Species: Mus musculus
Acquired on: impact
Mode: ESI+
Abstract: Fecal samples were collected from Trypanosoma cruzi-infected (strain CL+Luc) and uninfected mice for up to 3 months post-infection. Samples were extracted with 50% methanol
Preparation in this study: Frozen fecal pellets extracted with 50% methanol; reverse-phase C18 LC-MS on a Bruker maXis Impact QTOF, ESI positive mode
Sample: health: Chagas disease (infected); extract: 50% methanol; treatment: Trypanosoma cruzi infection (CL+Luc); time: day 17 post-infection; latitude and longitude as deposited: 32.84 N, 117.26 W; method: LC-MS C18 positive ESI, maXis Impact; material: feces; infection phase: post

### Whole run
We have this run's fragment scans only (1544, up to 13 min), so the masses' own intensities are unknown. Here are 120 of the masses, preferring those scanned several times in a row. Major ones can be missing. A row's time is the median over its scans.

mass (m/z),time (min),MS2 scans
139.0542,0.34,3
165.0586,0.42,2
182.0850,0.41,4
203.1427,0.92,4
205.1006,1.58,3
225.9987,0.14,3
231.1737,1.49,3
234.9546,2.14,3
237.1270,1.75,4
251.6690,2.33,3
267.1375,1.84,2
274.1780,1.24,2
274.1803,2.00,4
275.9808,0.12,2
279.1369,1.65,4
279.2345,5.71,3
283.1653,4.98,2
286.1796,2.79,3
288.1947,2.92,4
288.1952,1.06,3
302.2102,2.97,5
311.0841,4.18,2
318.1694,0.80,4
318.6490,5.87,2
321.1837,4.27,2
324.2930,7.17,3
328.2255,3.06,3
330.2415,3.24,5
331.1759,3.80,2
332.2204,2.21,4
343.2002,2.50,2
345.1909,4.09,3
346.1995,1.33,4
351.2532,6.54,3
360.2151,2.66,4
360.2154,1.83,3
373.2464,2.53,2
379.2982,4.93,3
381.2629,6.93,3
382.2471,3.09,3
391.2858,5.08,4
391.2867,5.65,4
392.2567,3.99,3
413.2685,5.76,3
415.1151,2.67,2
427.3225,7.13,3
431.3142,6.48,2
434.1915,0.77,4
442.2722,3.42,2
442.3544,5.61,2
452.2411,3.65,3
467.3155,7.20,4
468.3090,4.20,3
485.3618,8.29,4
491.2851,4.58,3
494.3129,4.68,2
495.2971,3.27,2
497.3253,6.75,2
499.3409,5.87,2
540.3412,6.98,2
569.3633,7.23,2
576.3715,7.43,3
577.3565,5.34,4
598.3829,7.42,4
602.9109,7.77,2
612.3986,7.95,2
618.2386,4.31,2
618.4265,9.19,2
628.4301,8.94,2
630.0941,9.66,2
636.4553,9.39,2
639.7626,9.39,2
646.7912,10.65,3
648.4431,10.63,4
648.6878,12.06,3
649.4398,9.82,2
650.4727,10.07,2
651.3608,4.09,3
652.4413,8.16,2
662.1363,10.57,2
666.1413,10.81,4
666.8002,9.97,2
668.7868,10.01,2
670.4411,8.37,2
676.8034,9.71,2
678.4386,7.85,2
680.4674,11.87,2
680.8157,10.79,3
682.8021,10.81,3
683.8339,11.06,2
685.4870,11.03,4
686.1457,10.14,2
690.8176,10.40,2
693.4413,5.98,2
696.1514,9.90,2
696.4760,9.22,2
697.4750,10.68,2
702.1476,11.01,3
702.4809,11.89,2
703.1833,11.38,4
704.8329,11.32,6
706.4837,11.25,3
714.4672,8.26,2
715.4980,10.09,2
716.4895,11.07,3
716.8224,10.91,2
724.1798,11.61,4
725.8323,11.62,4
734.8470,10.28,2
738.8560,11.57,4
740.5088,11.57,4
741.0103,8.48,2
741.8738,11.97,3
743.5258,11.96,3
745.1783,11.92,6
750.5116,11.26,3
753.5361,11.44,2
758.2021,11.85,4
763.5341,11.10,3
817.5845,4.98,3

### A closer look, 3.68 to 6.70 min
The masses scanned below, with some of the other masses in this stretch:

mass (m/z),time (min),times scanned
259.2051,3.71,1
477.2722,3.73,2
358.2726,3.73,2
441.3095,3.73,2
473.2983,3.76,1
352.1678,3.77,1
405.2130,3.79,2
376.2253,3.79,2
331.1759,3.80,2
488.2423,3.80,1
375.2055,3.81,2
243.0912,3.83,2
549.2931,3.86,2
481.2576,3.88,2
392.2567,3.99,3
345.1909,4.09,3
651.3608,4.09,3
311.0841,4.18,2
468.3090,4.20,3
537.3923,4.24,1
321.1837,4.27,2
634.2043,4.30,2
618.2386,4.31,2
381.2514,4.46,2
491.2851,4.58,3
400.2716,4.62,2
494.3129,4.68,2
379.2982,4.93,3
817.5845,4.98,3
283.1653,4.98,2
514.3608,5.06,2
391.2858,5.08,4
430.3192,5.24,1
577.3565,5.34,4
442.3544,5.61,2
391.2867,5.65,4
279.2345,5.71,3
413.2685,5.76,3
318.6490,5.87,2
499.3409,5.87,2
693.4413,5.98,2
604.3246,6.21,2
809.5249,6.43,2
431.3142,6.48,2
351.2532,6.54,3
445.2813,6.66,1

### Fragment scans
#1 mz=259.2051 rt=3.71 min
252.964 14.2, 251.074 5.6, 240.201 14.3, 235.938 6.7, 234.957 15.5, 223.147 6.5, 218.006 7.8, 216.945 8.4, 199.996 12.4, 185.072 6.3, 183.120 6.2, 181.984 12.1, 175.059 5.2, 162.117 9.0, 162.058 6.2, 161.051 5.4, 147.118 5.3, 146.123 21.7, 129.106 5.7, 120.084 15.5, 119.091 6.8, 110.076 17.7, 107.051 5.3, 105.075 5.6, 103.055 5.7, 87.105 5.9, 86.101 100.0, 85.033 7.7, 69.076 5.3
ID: Ion formula probably C13H27N2O3+. This scan alone may not settle the call. Some main peaks are unassigned, so the spectrum may be mixed.

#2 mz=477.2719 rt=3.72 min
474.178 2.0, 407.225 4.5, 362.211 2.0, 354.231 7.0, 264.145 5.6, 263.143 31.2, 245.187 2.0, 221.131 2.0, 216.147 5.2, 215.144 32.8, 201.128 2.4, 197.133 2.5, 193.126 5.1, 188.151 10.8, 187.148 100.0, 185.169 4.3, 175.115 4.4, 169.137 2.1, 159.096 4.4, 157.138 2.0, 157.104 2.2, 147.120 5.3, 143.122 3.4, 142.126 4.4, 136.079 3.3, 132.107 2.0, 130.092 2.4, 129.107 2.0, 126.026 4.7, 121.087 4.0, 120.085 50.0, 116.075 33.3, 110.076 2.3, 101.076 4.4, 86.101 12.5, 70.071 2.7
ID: C24H37N4O6+; most likely C24H36N4O6 as [M+H]+. No structure assigned.

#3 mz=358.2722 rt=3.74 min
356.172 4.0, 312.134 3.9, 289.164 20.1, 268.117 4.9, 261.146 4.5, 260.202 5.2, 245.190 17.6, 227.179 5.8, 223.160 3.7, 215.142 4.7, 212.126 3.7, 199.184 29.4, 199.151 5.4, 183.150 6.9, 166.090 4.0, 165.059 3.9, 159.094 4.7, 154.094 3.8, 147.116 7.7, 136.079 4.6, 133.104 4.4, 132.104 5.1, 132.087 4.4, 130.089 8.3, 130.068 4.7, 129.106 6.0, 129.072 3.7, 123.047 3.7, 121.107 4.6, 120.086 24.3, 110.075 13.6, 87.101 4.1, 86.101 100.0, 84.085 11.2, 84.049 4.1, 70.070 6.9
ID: Ion formula probably C18H36N3O4+. Some main peaks are unassigned, so the spectrum may be mixed.

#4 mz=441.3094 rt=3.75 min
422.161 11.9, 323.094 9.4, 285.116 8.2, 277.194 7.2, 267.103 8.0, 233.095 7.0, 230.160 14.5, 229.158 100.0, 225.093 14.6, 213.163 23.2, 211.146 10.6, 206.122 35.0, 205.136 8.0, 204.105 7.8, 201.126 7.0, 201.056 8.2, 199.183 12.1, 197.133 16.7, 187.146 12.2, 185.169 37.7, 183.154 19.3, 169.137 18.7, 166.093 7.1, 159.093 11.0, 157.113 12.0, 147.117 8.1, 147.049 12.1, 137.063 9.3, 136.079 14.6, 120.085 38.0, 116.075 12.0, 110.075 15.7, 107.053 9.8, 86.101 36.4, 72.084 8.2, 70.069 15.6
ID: Ion formula probably C22H41N4O5+. This scan alone may not settle the call.

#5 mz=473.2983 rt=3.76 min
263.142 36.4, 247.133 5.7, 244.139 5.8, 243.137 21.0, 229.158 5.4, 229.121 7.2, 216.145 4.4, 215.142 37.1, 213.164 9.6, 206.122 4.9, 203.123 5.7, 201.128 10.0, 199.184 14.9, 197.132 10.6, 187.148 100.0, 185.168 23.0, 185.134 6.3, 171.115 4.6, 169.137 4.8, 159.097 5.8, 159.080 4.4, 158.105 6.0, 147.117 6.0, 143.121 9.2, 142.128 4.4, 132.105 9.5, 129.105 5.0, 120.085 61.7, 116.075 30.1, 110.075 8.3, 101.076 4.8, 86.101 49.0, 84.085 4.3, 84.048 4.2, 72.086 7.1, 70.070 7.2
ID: Ion formula probably C22H41N4O7+. This scan alone may not settle the call. Some main peaks are unassigned, so the spectrum may be mixed.

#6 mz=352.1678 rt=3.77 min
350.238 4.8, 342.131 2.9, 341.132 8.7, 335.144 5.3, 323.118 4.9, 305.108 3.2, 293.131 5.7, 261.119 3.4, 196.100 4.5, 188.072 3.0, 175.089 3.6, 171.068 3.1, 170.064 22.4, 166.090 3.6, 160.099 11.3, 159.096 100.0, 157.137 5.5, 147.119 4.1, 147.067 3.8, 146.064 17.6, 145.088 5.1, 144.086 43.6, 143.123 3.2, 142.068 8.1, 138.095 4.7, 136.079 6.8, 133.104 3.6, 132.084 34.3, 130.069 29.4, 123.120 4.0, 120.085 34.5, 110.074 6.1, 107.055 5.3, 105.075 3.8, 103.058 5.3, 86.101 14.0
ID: Likely Trp-Phe, NC(Cc1c[nH]c2ccccc12)C(=O)NC(Cc1ccccc1)C(=O)O or a close isomer (C20H21N3O3, [M+H]+). Some main peaks are unassigned, so the spectrum may be mixed.

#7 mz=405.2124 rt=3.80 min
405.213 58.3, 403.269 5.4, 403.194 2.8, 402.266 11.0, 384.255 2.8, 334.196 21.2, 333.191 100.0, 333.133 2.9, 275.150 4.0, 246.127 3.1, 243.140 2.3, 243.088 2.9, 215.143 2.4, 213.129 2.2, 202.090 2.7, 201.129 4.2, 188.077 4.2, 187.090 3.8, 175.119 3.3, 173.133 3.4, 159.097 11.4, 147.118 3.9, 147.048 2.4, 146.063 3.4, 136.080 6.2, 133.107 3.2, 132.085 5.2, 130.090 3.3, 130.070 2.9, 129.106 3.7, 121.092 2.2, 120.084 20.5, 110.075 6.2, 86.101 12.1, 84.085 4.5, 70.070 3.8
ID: C17H34NaO9+; most likely C17H34O9 as [M+Na]+. No structure assigned. Estimated probability 0.81.
Candidates for C17H34O9 [M+Na]+, with the chance of each:
CCOCCOCCOCCOCCOCCOCCOCCC(=O)O: 0.24
something else: 0.76
Annotated peaks:
405.213 = C17H34NaO9+ precursor
201.129 = C14H17O+

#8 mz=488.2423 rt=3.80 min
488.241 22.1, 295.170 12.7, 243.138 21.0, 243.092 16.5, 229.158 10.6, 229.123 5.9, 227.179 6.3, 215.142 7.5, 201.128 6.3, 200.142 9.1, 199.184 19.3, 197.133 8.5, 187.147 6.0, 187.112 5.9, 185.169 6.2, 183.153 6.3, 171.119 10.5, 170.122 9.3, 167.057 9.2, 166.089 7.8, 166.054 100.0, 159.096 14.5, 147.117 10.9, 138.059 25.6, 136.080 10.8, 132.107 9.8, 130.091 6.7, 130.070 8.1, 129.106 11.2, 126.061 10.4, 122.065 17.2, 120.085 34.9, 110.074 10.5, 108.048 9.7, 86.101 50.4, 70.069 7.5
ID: Formula: undetermined. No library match.

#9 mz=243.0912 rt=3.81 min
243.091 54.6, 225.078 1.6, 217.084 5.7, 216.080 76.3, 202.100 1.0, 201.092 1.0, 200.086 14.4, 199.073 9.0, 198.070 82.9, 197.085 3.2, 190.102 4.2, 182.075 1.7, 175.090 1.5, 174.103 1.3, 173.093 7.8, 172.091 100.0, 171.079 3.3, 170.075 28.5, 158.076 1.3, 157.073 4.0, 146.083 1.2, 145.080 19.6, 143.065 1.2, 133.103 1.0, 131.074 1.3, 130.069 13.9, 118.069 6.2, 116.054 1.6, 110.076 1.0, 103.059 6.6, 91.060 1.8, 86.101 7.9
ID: Likely lumichrome, Cc1cc2nc3[nH]c(=O)[nH]c(=O)c3nc2cc1C (C12H10N4O2, [M+H]+). Some main peaks are unassigned, so the spectrum may be mixed.

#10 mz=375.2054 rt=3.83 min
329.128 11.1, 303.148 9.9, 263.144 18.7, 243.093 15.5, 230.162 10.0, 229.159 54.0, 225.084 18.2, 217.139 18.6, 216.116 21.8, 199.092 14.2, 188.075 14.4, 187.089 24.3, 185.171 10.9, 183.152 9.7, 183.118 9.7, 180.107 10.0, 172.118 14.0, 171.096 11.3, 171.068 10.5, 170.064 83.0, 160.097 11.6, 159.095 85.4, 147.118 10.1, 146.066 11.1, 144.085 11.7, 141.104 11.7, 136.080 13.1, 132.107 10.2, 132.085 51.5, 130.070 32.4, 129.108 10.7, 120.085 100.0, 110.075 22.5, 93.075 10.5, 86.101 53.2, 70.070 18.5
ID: Ion formula C19H27N4O4+; adduct and structure open. This scan alone may not settle the call. Some main peaks are unassigned, so the spectrum may be mixed.

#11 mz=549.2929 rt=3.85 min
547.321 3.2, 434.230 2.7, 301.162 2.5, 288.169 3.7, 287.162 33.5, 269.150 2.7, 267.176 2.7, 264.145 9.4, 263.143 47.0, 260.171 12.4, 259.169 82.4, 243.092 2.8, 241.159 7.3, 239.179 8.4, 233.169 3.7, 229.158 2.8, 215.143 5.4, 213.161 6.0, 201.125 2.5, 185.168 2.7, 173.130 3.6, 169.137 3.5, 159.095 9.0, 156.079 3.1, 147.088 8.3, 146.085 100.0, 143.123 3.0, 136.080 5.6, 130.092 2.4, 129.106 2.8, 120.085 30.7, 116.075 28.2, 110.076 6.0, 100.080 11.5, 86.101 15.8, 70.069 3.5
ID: Ion formula probably C27H41N4O8+. Estimated probability 0.63.
Annotated peaks:
287.162 = C13H23N2O5+
215.143 = C15H19O+
213.161 = C11H21N2O2+

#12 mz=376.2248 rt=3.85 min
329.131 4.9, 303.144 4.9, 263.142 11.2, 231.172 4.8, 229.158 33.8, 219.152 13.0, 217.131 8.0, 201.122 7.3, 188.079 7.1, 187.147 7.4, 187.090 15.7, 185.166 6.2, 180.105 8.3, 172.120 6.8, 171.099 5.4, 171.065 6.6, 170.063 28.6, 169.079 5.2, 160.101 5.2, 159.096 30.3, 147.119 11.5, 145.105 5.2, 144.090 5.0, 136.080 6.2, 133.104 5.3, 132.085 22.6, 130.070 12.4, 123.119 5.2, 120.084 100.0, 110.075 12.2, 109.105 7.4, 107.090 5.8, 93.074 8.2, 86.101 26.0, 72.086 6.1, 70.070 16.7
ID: Ion formula probably C20H30N3O4+. Some main peaks are unassigned, so the spectrum may be mixed.

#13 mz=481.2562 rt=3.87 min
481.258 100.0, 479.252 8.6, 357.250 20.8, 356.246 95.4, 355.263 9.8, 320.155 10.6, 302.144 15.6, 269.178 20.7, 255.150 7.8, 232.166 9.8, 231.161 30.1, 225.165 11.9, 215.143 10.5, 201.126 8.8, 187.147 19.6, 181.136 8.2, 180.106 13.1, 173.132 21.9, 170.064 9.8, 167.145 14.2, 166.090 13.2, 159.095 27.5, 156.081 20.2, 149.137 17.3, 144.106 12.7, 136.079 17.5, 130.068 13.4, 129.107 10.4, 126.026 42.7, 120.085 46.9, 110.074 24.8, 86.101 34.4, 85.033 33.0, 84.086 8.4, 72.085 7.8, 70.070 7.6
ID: Ion formula probably C21H41N2O8S+. This scan alone may not settle the call. Estimated probability 0.73.
Candidates for C21H40N2O8S [M+H]+, with the chance of each:
C[N+](C)(C)CC(CC(=O)[O-])OC(=O)CCCCCCCCCCC(=O)NCCS(=O)(=O)O (in silico): 0.14
something else: 0.86
Annotated peaks:
356.246 = C19H34NO5+
355.263 = C19H35N2O4+
320.155 = C14H26NO5S+
302.144 = C14H24NO4S+
269.178 = C15H25O4+
255.150 = C16H19N2O+
231.161 = C12H23O4+
225.165 = C17H21+
215.143 = C15H19O+
201.126 = C9H17N2O3+
180.106 = C7H18NO2S+
170.064 = C8H12NOS+
167.145 = C11H19O+
166.090 = C6H16NO2S+
159.095 = C7H15N2S+
156.081 = C11H10N+
136.079 = C5H14NOS+
130.068 = C6H12NS+
120.085 = C5H14NS+

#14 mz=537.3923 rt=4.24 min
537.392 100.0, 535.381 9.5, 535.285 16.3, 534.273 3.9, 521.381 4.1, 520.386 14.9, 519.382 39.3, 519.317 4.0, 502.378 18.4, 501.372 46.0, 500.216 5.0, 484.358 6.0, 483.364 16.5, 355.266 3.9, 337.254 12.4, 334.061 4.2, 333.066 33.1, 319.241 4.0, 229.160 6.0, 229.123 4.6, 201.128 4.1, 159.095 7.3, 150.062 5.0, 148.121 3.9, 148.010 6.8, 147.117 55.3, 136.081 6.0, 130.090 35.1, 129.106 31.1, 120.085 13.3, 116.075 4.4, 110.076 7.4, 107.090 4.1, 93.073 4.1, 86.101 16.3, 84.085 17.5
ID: Mass differences fit H2O to 519.382, 2 H2O to 501.372. Ranked ion formulas (unconfirmed): C28H58O7P+ 0.76. Top candidate: [M+H]+ of C28H57O7P. Under C28H58O7P+: assigned ions: 519.382 C28H56O6P+, 501.372 C28H54O5P+, 483.364 C28H52O4P+, 355.266 C17H40O5P+, 337.254 C17H38O4P+, 319.241 C17H36O3P+, 229.160 C16H21O+, 201.128 C14H17O+, 147.117 C11H15+. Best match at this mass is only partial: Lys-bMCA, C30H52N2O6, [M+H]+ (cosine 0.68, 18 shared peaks).

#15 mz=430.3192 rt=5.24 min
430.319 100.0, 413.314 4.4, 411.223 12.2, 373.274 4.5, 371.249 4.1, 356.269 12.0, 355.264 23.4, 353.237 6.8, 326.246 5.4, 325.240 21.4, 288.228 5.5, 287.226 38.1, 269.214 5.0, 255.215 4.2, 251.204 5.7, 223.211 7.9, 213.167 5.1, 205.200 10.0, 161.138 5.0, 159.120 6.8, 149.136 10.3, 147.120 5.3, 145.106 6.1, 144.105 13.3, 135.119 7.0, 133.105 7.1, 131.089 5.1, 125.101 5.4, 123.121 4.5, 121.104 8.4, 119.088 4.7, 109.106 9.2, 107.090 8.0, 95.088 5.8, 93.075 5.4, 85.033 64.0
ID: Ion formula probably C23H44NO6+.

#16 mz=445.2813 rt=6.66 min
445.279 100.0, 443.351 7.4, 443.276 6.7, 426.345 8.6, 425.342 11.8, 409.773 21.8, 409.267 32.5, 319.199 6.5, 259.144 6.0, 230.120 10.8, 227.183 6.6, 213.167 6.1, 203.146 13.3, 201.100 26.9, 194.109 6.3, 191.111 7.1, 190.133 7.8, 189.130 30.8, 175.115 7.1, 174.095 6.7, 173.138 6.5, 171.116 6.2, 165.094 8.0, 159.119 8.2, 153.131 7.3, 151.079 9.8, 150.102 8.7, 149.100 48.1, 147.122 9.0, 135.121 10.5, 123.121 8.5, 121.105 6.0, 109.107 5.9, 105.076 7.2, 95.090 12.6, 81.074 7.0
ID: Formula: undetermined. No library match.

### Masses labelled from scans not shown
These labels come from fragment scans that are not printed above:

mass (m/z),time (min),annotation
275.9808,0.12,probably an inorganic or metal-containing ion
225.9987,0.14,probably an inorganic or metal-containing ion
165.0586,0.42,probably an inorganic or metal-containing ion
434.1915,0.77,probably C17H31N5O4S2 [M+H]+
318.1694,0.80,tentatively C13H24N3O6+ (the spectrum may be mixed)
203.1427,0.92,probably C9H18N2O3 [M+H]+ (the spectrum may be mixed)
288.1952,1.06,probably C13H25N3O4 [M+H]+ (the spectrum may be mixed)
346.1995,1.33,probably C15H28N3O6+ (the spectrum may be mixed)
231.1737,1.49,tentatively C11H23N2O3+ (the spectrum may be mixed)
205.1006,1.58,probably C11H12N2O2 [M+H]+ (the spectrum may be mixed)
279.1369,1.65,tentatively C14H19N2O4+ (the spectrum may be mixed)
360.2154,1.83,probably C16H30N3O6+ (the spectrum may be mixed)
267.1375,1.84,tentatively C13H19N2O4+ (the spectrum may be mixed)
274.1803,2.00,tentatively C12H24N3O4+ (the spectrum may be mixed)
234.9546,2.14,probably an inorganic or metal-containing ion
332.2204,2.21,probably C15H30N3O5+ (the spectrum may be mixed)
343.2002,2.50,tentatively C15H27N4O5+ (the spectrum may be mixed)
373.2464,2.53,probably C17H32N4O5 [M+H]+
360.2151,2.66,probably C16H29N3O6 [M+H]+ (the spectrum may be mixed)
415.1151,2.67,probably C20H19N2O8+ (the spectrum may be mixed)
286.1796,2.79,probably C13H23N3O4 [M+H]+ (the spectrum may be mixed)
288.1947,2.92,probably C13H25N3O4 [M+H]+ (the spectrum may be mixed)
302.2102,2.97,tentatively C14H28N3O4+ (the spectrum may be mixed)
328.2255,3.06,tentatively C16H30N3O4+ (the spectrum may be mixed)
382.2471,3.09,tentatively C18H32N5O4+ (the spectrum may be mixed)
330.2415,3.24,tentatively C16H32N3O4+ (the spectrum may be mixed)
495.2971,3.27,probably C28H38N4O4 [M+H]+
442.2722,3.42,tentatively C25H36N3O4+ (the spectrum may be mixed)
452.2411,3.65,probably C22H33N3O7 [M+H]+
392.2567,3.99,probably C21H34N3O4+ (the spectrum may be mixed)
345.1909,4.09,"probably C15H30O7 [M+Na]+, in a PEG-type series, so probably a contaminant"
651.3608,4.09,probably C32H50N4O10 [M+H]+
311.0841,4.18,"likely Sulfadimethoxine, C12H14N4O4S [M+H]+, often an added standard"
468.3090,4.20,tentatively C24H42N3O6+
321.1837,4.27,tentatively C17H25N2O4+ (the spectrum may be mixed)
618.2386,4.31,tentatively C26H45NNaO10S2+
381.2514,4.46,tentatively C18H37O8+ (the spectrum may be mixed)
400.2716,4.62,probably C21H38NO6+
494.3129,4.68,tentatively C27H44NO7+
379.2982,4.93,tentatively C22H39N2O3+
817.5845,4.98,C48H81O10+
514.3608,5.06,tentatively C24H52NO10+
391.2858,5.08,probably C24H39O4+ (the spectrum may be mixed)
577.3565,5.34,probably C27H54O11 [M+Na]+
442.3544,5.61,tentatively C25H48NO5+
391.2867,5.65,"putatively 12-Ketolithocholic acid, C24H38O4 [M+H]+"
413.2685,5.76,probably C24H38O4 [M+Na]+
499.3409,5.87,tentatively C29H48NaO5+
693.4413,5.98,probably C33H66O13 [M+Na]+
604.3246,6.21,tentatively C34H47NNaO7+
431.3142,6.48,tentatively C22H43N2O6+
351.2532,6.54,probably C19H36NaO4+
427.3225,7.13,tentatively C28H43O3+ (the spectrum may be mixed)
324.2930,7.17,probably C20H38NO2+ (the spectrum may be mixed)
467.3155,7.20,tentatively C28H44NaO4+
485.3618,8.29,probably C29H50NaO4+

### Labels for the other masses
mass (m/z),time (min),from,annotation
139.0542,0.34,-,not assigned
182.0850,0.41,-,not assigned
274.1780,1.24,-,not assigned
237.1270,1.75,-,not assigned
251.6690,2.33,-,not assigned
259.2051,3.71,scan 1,tentatively C13H27N2O3+ (the spectrum may be mixed)
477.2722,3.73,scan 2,probably C24H36N4O6 [M+H]+
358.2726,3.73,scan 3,tentatively C18H36N3O4+ (the spectrum may be mixed)
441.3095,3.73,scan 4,tentatively C22H41N4O5+
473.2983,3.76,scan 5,tentatively C22H41N4O7+ (the spectrum may be mixed)
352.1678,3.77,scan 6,"likely Trp-Phe or an isomer, C20H21N3O3 [M+H]+ (the spectrum may be mixed)"
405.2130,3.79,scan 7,probably C17H34O9 [M+Na]+
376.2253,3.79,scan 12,tentatively C20H30N3O4+ (the spectrum may be mixed)
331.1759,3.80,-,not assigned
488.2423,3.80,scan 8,not assigned
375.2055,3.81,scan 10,probably C19H27N4O4+ (the spectrum may be mixed)
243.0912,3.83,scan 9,"likely lumichrome, C12H10N4O2 [M+H]+ (the spectrum may be mixed)"
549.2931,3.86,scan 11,tentatively C27H41N4O8+
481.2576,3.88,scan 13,tentatively C21H41N2O8S+
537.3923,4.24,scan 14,not assigned
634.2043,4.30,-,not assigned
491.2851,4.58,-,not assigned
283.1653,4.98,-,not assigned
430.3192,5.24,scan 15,tentatively C23H44NO6+
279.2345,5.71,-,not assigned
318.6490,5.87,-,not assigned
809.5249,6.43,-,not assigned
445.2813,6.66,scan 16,not assigned
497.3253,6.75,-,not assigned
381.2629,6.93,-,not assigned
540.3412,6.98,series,"probably a PEG-type polymer or detergent, one of a series 44.026 Da apart in neutral mass"
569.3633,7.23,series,"probably a PEG-type polymer or detergent, one of a series 44.026 Da apart in neutral mass"
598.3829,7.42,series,"probably a PEG-type polymer or detergent, one of a series 44.026 Da apart in neutral mass"
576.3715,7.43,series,"probably a PEG-type polymer or detergent, one of a series 44.026 Da apart in neutral mass"
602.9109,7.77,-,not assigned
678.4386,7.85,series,"probably a PEG-type polymer or detergent, one of a series 44.026 Da apart in neutral mass"
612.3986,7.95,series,"probably a PEG-type polymer or detergent, one of a series 44.026 Da apart in neutral mass"
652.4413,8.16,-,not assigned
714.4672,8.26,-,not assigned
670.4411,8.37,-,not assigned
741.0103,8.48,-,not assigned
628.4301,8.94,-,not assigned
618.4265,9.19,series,"probably a PEG-type polymer or detergent, one of a series 44.026 Da apart in neutral mass"
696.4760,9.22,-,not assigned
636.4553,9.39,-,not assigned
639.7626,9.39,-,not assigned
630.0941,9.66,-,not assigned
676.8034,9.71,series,"probably a PEG-type polymer or detergent, one of a series 44.026 Da apart in neutral mass"
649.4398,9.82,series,"probably a PEG-type polymer or detergent, one of a series 44.026 Da apart in neutral mass"
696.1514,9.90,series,"probably a PEG-type polymer or detergent, one of a series 44.026 Da apart in neutral mass"
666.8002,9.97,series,"probably a PEG-type polymer or detergent, one of a series 44.026 Da apart in neutral mass"
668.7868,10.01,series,"probably a PEG-type polymer or detergent, one of a series 44.026 Da apart in neutral mass"
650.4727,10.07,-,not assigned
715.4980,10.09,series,"probably a PEG-type polymer or detergent, one of a series 44.026 Da apart in neutral mass"
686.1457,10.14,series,"probably a PEG-type polymer or detergent, one of a series 44.026 Da apart in neutral mass"
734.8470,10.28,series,"probably a PEG-type polymer or detergent, one of a series 44.026 Da apart in neutral mass"
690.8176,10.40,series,"probably a PEG-type polymer or detergent, one of a series 44.026 Da apart in neutral mass"
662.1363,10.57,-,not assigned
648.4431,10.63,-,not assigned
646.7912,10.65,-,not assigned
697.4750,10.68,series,"probably a PEG-type polymer or detergent, one of a series 44.026 Da apart in neutral mass"
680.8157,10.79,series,"probably a PEG-type polymer or detergent, one of a series 44.026 Da apart in neutral mass"
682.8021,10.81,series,"probably a PEG-type polymer or detergent, one of a series 44.026 Da apart in neutral mass"
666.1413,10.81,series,"probably a PEG-type polymer or detergent, one of a series 44.026 Da apart in neutral mass"
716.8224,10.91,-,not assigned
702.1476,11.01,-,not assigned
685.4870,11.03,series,"probably a PEG-type polymer or detergent, one of a series 44.026 Da apart in neutral mass"
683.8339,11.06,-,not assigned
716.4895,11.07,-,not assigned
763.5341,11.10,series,"probably a PEG-type polymer or detergent, one of a series 44.026 Da apart in neutral mass"
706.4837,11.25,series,"probably a PEG-type polymer or detergent, one of a series 44.026 Da apart in neutral mass"
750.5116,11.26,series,"probably a PEG-type polymer or detergent, one of a series 44.026 Da apart in neutral mass"
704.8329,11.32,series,"probably a PEG-type polymer or detergent, one of a series 44.026 Da apart in neutral mass"
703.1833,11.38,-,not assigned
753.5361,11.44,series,"probably a PEG-type polymer or detergent, one of a series 44.026 Da apart in neutral mass"
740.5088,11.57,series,"probably a PEG-type polymer or detergent, one of a series 44.026 Da apart in neutral mass"
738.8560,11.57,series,"probably a PEG-type polymer or detergent, one of a series 44.026 Da apart in neutral mass"
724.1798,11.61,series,"probably a PEG-type polymer or detergent, one of a series 44.026 Da apart in neutral mass"
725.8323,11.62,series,"probably a PEG-type polymer or detergent, one of a series 44.026 Da apart in neutral mass"
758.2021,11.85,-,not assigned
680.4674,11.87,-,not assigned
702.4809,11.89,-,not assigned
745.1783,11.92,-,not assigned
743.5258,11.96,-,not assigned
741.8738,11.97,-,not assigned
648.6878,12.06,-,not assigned